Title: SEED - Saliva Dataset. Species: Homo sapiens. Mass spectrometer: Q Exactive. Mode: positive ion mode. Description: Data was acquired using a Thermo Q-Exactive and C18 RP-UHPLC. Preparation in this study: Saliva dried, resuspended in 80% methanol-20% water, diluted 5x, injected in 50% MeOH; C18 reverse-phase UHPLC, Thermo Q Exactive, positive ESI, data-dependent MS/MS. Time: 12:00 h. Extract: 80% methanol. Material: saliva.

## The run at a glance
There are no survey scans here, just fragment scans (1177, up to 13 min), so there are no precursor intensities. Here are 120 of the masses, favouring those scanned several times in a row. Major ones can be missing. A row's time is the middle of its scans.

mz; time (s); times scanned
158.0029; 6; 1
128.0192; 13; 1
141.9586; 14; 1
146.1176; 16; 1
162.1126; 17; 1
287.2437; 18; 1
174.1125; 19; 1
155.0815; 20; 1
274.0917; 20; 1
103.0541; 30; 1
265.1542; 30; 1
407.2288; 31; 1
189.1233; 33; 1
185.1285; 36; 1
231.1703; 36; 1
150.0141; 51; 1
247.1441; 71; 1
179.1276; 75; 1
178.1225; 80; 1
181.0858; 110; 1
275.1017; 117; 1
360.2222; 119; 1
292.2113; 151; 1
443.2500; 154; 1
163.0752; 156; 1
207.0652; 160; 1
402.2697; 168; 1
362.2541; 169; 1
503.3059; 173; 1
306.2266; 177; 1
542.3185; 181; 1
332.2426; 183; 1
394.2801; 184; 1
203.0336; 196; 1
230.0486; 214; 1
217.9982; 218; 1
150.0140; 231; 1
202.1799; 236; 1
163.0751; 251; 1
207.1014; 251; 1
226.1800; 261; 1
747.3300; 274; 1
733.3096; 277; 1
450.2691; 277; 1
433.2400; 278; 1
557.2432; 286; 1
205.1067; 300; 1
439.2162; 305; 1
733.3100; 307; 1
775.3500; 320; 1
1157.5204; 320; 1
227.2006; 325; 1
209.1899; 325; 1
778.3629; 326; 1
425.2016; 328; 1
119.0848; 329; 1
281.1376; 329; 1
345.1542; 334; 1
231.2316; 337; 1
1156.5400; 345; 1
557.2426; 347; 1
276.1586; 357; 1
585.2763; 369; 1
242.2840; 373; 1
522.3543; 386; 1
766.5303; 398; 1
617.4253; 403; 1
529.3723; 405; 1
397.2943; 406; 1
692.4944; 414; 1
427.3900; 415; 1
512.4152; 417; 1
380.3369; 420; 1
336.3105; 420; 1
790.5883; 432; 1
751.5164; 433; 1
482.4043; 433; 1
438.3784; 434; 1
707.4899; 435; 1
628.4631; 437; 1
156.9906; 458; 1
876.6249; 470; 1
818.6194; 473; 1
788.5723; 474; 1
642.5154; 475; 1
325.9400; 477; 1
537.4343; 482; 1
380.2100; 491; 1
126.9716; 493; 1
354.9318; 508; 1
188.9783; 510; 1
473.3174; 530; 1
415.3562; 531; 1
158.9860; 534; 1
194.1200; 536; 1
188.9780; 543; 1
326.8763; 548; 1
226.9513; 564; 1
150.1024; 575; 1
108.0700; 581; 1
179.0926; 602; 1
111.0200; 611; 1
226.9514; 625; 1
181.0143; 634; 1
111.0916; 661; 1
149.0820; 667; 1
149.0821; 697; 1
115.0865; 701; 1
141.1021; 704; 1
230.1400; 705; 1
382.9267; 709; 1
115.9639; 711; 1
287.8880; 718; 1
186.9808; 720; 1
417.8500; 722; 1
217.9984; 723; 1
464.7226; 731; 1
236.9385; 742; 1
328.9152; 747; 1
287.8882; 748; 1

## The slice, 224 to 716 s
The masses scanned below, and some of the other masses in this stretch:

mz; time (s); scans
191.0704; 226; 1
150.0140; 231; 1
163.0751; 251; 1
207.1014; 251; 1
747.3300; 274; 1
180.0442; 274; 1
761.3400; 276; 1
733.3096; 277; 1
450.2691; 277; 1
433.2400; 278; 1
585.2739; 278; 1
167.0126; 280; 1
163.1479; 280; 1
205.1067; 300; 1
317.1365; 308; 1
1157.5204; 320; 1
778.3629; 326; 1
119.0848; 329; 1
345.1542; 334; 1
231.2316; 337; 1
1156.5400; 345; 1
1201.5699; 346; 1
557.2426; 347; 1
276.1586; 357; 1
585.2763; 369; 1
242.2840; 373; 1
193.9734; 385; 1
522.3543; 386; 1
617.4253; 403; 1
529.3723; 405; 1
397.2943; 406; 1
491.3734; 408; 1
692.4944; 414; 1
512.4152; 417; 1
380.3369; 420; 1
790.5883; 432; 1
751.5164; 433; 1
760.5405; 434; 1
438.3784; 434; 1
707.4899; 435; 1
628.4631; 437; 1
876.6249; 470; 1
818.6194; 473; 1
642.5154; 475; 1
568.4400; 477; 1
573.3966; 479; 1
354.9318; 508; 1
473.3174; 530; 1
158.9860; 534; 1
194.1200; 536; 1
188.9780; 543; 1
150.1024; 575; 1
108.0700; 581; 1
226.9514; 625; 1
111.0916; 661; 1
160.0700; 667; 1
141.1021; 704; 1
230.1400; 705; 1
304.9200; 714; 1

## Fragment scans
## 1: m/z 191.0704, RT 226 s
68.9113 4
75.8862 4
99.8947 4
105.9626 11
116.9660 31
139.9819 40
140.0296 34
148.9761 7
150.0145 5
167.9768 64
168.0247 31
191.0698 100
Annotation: Composition C11H11O3+; not identified further. This scan alone may not settle the call. Some main peaks are unassigned, so the spectrum may be mixed.

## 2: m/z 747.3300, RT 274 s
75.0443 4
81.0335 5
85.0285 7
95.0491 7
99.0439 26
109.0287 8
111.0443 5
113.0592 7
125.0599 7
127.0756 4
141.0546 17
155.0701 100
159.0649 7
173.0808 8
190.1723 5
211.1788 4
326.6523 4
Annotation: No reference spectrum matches. Candidate ion formulas, none certain: C49H47O7+, score 0.35. Low-mass fragments fit 155.0701 C8H11O3+, 141.0546 C7H9O3+, 125.0599 C7H9O2+, 109.0287 C6H5O2+, 99.0439 C5H7O2+, 95.0491 C6H7O+, 85.0285 C4H5O2+.

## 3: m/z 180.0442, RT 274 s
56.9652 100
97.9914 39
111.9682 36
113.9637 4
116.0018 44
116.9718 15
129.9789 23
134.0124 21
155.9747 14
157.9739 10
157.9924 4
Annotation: Likely calcium adduct ion: CaC6H10N3O+. (p = 0.52)

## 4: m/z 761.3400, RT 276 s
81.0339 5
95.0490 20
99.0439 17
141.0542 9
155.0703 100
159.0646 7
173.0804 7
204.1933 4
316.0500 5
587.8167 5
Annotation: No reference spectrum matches. No confident formula. Low-mass fragments fit 155.0703 C8H11O3+, 99.0439 C5H7O2+, 95.0490 C6H7O+.

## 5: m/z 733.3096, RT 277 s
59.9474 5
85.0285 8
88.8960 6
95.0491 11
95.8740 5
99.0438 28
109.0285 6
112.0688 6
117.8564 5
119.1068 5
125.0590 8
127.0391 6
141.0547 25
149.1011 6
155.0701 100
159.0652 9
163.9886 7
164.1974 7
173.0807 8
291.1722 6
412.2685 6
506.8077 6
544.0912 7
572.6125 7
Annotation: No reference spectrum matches. No confident formula. Low-mass fragments fit 159.0652 C7H11O4+, 155.0701 C8H11O3+, 141.0547 C7H9O3+, 127.0391 C6H7O3+, 119.1068 C6H15O2+, 109.0285 C6H5O2+, 99.0438 C5H7O2+, 95.0491 C6H7O+, 85.0285 C4H5O2+.

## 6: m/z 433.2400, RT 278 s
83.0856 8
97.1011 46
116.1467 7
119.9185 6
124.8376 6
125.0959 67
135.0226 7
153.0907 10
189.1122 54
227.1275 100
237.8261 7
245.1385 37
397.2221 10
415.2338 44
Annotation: Likely magnesium adduct ion: MgC18H39N3O5S+. (p = 0.54)

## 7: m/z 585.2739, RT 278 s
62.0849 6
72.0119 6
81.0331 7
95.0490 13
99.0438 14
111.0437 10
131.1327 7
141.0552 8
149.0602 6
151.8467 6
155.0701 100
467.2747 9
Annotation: Best ion formula, uncertain: C25H45O15+. This scan alone may not settle the call. (p = 0.70).
Assigned peaks: 81.0331 C5H5O+ | 95.0490 C6H7O+ | 99.0438 C5H7O2+ | 111.0437 C6H7O2+ | 141.0552 C7H9O3+ | 149.0602 C9H9O2+ | 155.0701 C8H11O3+

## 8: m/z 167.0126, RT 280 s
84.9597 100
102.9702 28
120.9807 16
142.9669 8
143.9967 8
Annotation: Likely calcium adduct ion: CaC5H7N2O2+. (p = 0.86)

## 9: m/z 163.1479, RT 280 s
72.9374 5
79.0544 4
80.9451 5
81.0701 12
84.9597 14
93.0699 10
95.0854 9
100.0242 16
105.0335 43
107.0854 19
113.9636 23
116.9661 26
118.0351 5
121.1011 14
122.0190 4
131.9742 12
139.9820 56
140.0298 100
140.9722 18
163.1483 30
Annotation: Composition C12H19+; not identified further. This scan alone may not settle the call. Some main peaks are unassigned, so the spectrum may be mixed.

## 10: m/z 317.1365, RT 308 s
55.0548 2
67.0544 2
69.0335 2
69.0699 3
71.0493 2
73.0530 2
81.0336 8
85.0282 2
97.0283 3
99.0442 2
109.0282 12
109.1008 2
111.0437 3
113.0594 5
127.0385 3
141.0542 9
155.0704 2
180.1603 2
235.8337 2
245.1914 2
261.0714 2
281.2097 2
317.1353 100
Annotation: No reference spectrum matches. Candidate ion formulas, none certain: C11H26O8P+, score 0.10. Low-mass fragments fit 155.0704 C8H11O3+, 113.0594 C6H9O2+, 109.1008 C8H13+, 109.0282 C6H5O2+, 99.0442 C5H7O2+, 97.0283 C5H5O2+, 85.0282 C4H5O2+, 81.0336 C5H5O+, 71.0493 C4H7O+, 69.0699 C5H9+, 69.0335 C4H5O+, 67.0544 C5H7+, 55.0548 C4H7+.

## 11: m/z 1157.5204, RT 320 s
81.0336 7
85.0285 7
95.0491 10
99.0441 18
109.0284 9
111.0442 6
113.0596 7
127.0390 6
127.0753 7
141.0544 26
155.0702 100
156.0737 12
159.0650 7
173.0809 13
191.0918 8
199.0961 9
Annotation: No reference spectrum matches. No confident formula. Low-mass fragments fit 173.0809 C8H13O4+, 155.0702 C8H11O3+, 141.0544 C7H9O3+, 127.0753 C7H11O2+, 127.0390 C6H7O3+, 113.0596 C6H9O2+, 111.0442 C6H7O2+, 109.0284 C6H5O2+, 99.0441 C5H7O2+, 95.0491 C6H7O+, 85.0285 C4H5O2+, 81.0336 C5H5O+.

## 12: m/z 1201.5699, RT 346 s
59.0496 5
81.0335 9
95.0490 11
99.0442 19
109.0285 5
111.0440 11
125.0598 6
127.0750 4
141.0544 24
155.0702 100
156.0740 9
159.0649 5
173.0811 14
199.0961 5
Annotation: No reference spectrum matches. No confident formula. Low-mass fragments fit 155.0702 C8H11O3+, 141.0544 C7H9O3+, 125.0598 C7H9O2+, 111.0440 C6H7O2+, 109.0285 C6H5O2+, 99.0442 C5H7O2+, 95.0490 C6H7O+, 81.0335 C5H5O+, 59.0496 C3H7O+.

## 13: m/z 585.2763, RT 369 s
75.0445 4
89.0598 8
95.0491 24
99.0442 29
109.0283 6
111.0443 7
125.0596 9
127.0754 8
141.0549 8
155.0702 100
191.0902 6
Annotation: Best ion formula, uncertain: C25H45O15+. This scan alone may not settle the call. (p = 0.62).
Assigned peaks: 75.0445 C3H7O2+ | 89.0598 C4H9O2+ | 95.0491 C6H7O+ | 99.0442 C5H7O2+ | 109.0283 C6H5O2+ | 111.0443 C6H7O2+ | 125.0596 C7H9O2+ | 127.0754 C7H11O2+ | 141.0549 C7H9O3+ | 155.0702 C8H11O3+

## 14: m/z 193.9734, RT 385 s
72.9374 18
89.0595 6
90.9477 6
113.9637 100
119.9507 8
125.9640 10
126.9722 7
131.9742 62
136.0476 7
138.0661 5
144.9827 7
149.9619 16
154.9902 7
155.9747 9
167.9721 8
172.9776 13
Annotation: Likely inorganic or metal-containing ion. (p = 0.80)

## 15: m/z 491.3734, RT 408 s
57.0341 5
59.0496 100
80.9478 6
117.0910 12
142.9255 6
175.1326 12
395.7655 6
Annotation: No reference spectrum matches. Candidate ion formulas, none certain: C30H51O5+, score 0.82. If C30H51O5+: assigned ions: 175.1326 C9H19O3+, 117.0910 C6H13O2+, 59.0496 C3H7O+, 57.0341 C3H5O+.

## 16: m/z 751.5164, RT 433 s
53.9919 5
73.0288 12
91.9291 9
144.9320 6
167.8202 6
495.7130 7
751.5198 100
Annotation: Composition C37H76NaO13+; not identified further. This ion alone may not settle the call.

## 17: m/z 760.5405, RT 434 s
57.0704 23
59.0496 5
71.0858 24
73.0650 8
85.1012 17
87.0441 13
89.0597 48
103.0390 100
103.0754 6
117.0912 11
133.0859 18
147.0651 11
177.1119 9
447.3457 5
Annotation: [M+NH4]+ of C37H74O14; a weak lead is CCCCCCCCCCCCCOCCOCCOCCOCCOCCOCCOCCOCCOCCOCCOCCOCC(=O)O or something close to it. (p = 0.57). Likely class: Carboxylic acids and derivatives.
Assigned peaks: 57.0704 C4H9+ | 59.0496 C3H7O+ | 71.0858 C5H11+ | 73.0650 C4H9O+ | 85.1012 C6H13+ | 87.0441 C4H7O2+ | 89.0597 C4H9O2+ | 103.0390 C4H7O3+ | 103.0754 C5H11O2+ | 117.0912 C6H13O2+ | 133.0859 C6H13O3+ | 147.0651 C6H11O4+ | 177.1119 C8H17O4+

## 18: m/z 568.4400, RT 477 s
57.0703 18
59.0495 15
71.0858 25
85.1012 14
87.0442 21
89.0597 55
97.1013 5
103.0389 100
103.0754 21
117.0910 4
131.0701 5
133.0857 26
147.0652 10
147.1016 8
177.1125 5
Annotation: [M+NH4]+ of C29H58O9; a weak lead is CCCCCCCCCCCCCCCOCCOCCOCCOCCOCCOCCOCC(=O)O or something close to it. (p = 0.53). Likely class: Carboxylic acids and derivatives.
Assigned peaks: 57.0703 C4H9+ | 59.0495 C3H7O+ | 71.0858 C5H11+ | 85.1012 C6H13+ | 87.0442 C4H7O2+ | 89.0597 C4H9O2+ | 97.1013 C7H13+ | 103.0389 C4H7O3+ | 103.0754 C5H11O2+ | 117.0910 C6H13O2+ | 131.0701 C6H11O3+ | 133.0857 C6H13O3+ | 147.0652 C6H11O4+ | 147.1016 C7H15O3+ | 177.1125 C8H17O4+

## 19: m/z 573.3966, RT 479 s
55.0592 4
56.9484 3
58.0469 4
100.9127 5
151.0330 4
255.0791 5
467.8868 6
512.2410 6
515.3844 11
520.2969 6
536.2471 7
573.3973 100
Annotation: Elutes with scan 18, and the two masses fit one molecule, C29H58O9, as [M+NH4]+ there and [M+Na]+ here. The ion is then C29H58NaO9+.

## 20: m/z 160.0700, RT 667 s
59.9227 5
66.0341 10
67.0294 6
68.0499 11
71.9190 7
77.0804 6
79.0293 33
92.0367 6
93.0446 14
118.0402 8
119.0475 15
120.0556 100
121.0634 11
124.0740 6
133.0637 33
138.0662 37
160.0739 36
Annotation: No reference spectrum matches. No confident formula. Low-mass fragments fit 93.0446 C5H5N2+.

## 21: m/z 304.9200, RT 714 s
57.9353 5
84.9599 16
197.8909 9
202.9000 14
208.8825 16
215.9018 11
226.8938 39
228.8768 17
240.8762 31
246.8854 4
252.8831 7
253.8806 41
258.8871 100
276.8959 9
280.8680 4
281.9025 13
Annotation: Likely inorganic or metal-containing ion. (p = 0.80)

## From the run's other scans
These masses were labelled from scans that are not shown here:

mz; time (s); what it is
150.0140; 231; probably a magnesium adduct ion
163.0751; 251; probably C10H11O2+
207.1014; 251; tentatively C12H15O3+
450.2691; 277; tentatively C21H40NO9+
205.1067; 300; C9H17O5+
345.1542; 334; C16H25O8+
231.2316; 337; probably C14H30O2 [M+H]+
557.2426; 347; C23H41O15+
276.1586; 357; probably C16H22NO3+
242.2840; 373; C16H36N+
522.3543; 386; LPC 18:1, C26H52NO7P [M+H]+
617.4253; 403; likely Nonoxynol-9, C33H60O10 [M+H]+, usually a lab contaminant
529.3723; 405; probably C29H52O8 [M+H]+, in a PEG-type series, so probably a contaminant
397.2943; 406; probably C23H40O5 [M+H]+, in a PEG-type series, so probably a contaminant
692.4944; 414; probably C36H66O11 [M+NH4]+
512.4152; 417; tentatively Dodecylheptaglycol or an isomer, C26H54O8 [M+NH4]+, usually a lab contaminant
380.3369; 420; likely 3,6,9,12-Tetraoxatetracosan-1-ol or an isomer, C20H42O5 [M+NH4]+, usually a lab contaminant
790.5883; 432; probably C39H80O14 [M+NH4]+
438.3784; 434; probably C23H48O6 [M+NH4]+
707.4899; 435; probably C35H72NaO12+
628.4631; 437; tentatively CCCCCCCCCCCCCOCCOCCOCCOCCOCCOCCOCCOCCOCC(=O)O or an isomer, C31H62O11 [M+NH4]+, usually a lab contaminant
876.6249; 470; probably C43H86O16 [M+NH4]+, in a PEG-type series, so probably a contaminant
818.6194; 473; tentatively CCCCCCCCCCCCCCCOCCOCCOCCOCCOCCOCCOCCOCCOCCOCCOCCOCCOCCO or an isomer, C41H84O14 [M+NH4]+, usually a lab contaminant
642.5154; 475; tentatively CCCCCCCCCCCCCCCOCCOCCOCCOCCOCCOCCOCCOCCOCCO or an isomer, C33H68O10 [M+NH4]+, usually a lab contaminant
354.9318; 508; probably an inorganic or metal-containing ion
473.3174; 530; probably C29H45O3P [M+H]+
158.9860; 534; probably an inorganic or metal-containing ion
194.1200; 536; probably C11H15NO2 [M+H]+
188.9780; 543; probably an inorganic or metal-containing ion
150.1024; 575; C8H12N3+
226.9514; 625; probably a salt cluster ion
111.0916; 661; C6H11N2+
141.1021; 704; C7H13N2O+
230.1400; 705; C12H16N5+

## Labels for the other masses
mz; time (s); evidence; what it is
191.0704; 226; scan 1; probably C11H11O3+ (the spectrum may be mixed)
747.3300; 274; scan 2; no label
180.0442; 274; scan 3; probably a calcium adduct ion
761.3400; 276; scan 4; no label
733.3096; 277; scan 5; no label
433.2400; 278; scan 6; probably a magnesium adduct ion
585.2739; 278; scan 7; tentatively C25H45O15+
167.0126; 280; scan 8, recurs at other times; probably a calcium adduct ion (perhaps background, or a peak's tail)
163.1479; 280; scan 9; probably C12H19+ (the spectrum may be mixed)
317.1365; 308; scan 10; no label
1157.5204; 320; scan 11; no label
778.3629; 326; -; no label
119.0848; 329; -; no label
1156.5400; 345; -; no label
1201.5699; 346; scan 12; no label
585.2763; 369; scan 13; tentatively C25H45O15+
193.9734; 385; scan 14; probably an inorganic or metal-containing ion
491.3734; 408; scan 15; no label
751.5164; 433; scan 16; probably C37H76NaO13+
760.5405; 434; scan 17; tentatively CCCCCCCCCCCCCOCCOCCOCCOCCOCCOCCOCCOCCOCCOCCOCCOCC(=O)O or an isomer, C37H74O14 [M+NH4]+, usually a lab contaminant
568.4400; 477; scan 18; tentatively CCCCCCCCCCCCCCCOCCOCCOCCOCCOCCOCCOCC(=O)O or an isomer, C29H58O9 [M+NH4]+, usually a lab contaminant
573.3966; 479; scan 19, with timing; probably [M+Na]+ of the molecule that gives 568.4400 (tentatively CCCCCCCCCCCCCCCOCCOCCOCCOCCOCCOCCOCC(=O)O or an isomer), usually a lab contaminant
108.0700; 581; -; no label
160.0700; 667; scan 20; no label
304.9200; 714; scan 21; probably an inorganic or metal-containing ion

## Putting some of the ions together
- At 477 s, 2 masses probably come from one molecule, tentatively CCCCCCCCCCCCCCCOCCOCCOCCOCCOCCOCCOCC(=O)O or an isomer (C29H58O9), usually a lab contaminant: 568.4400 [M+NH4]+ and 573.3966 [M+Na]+.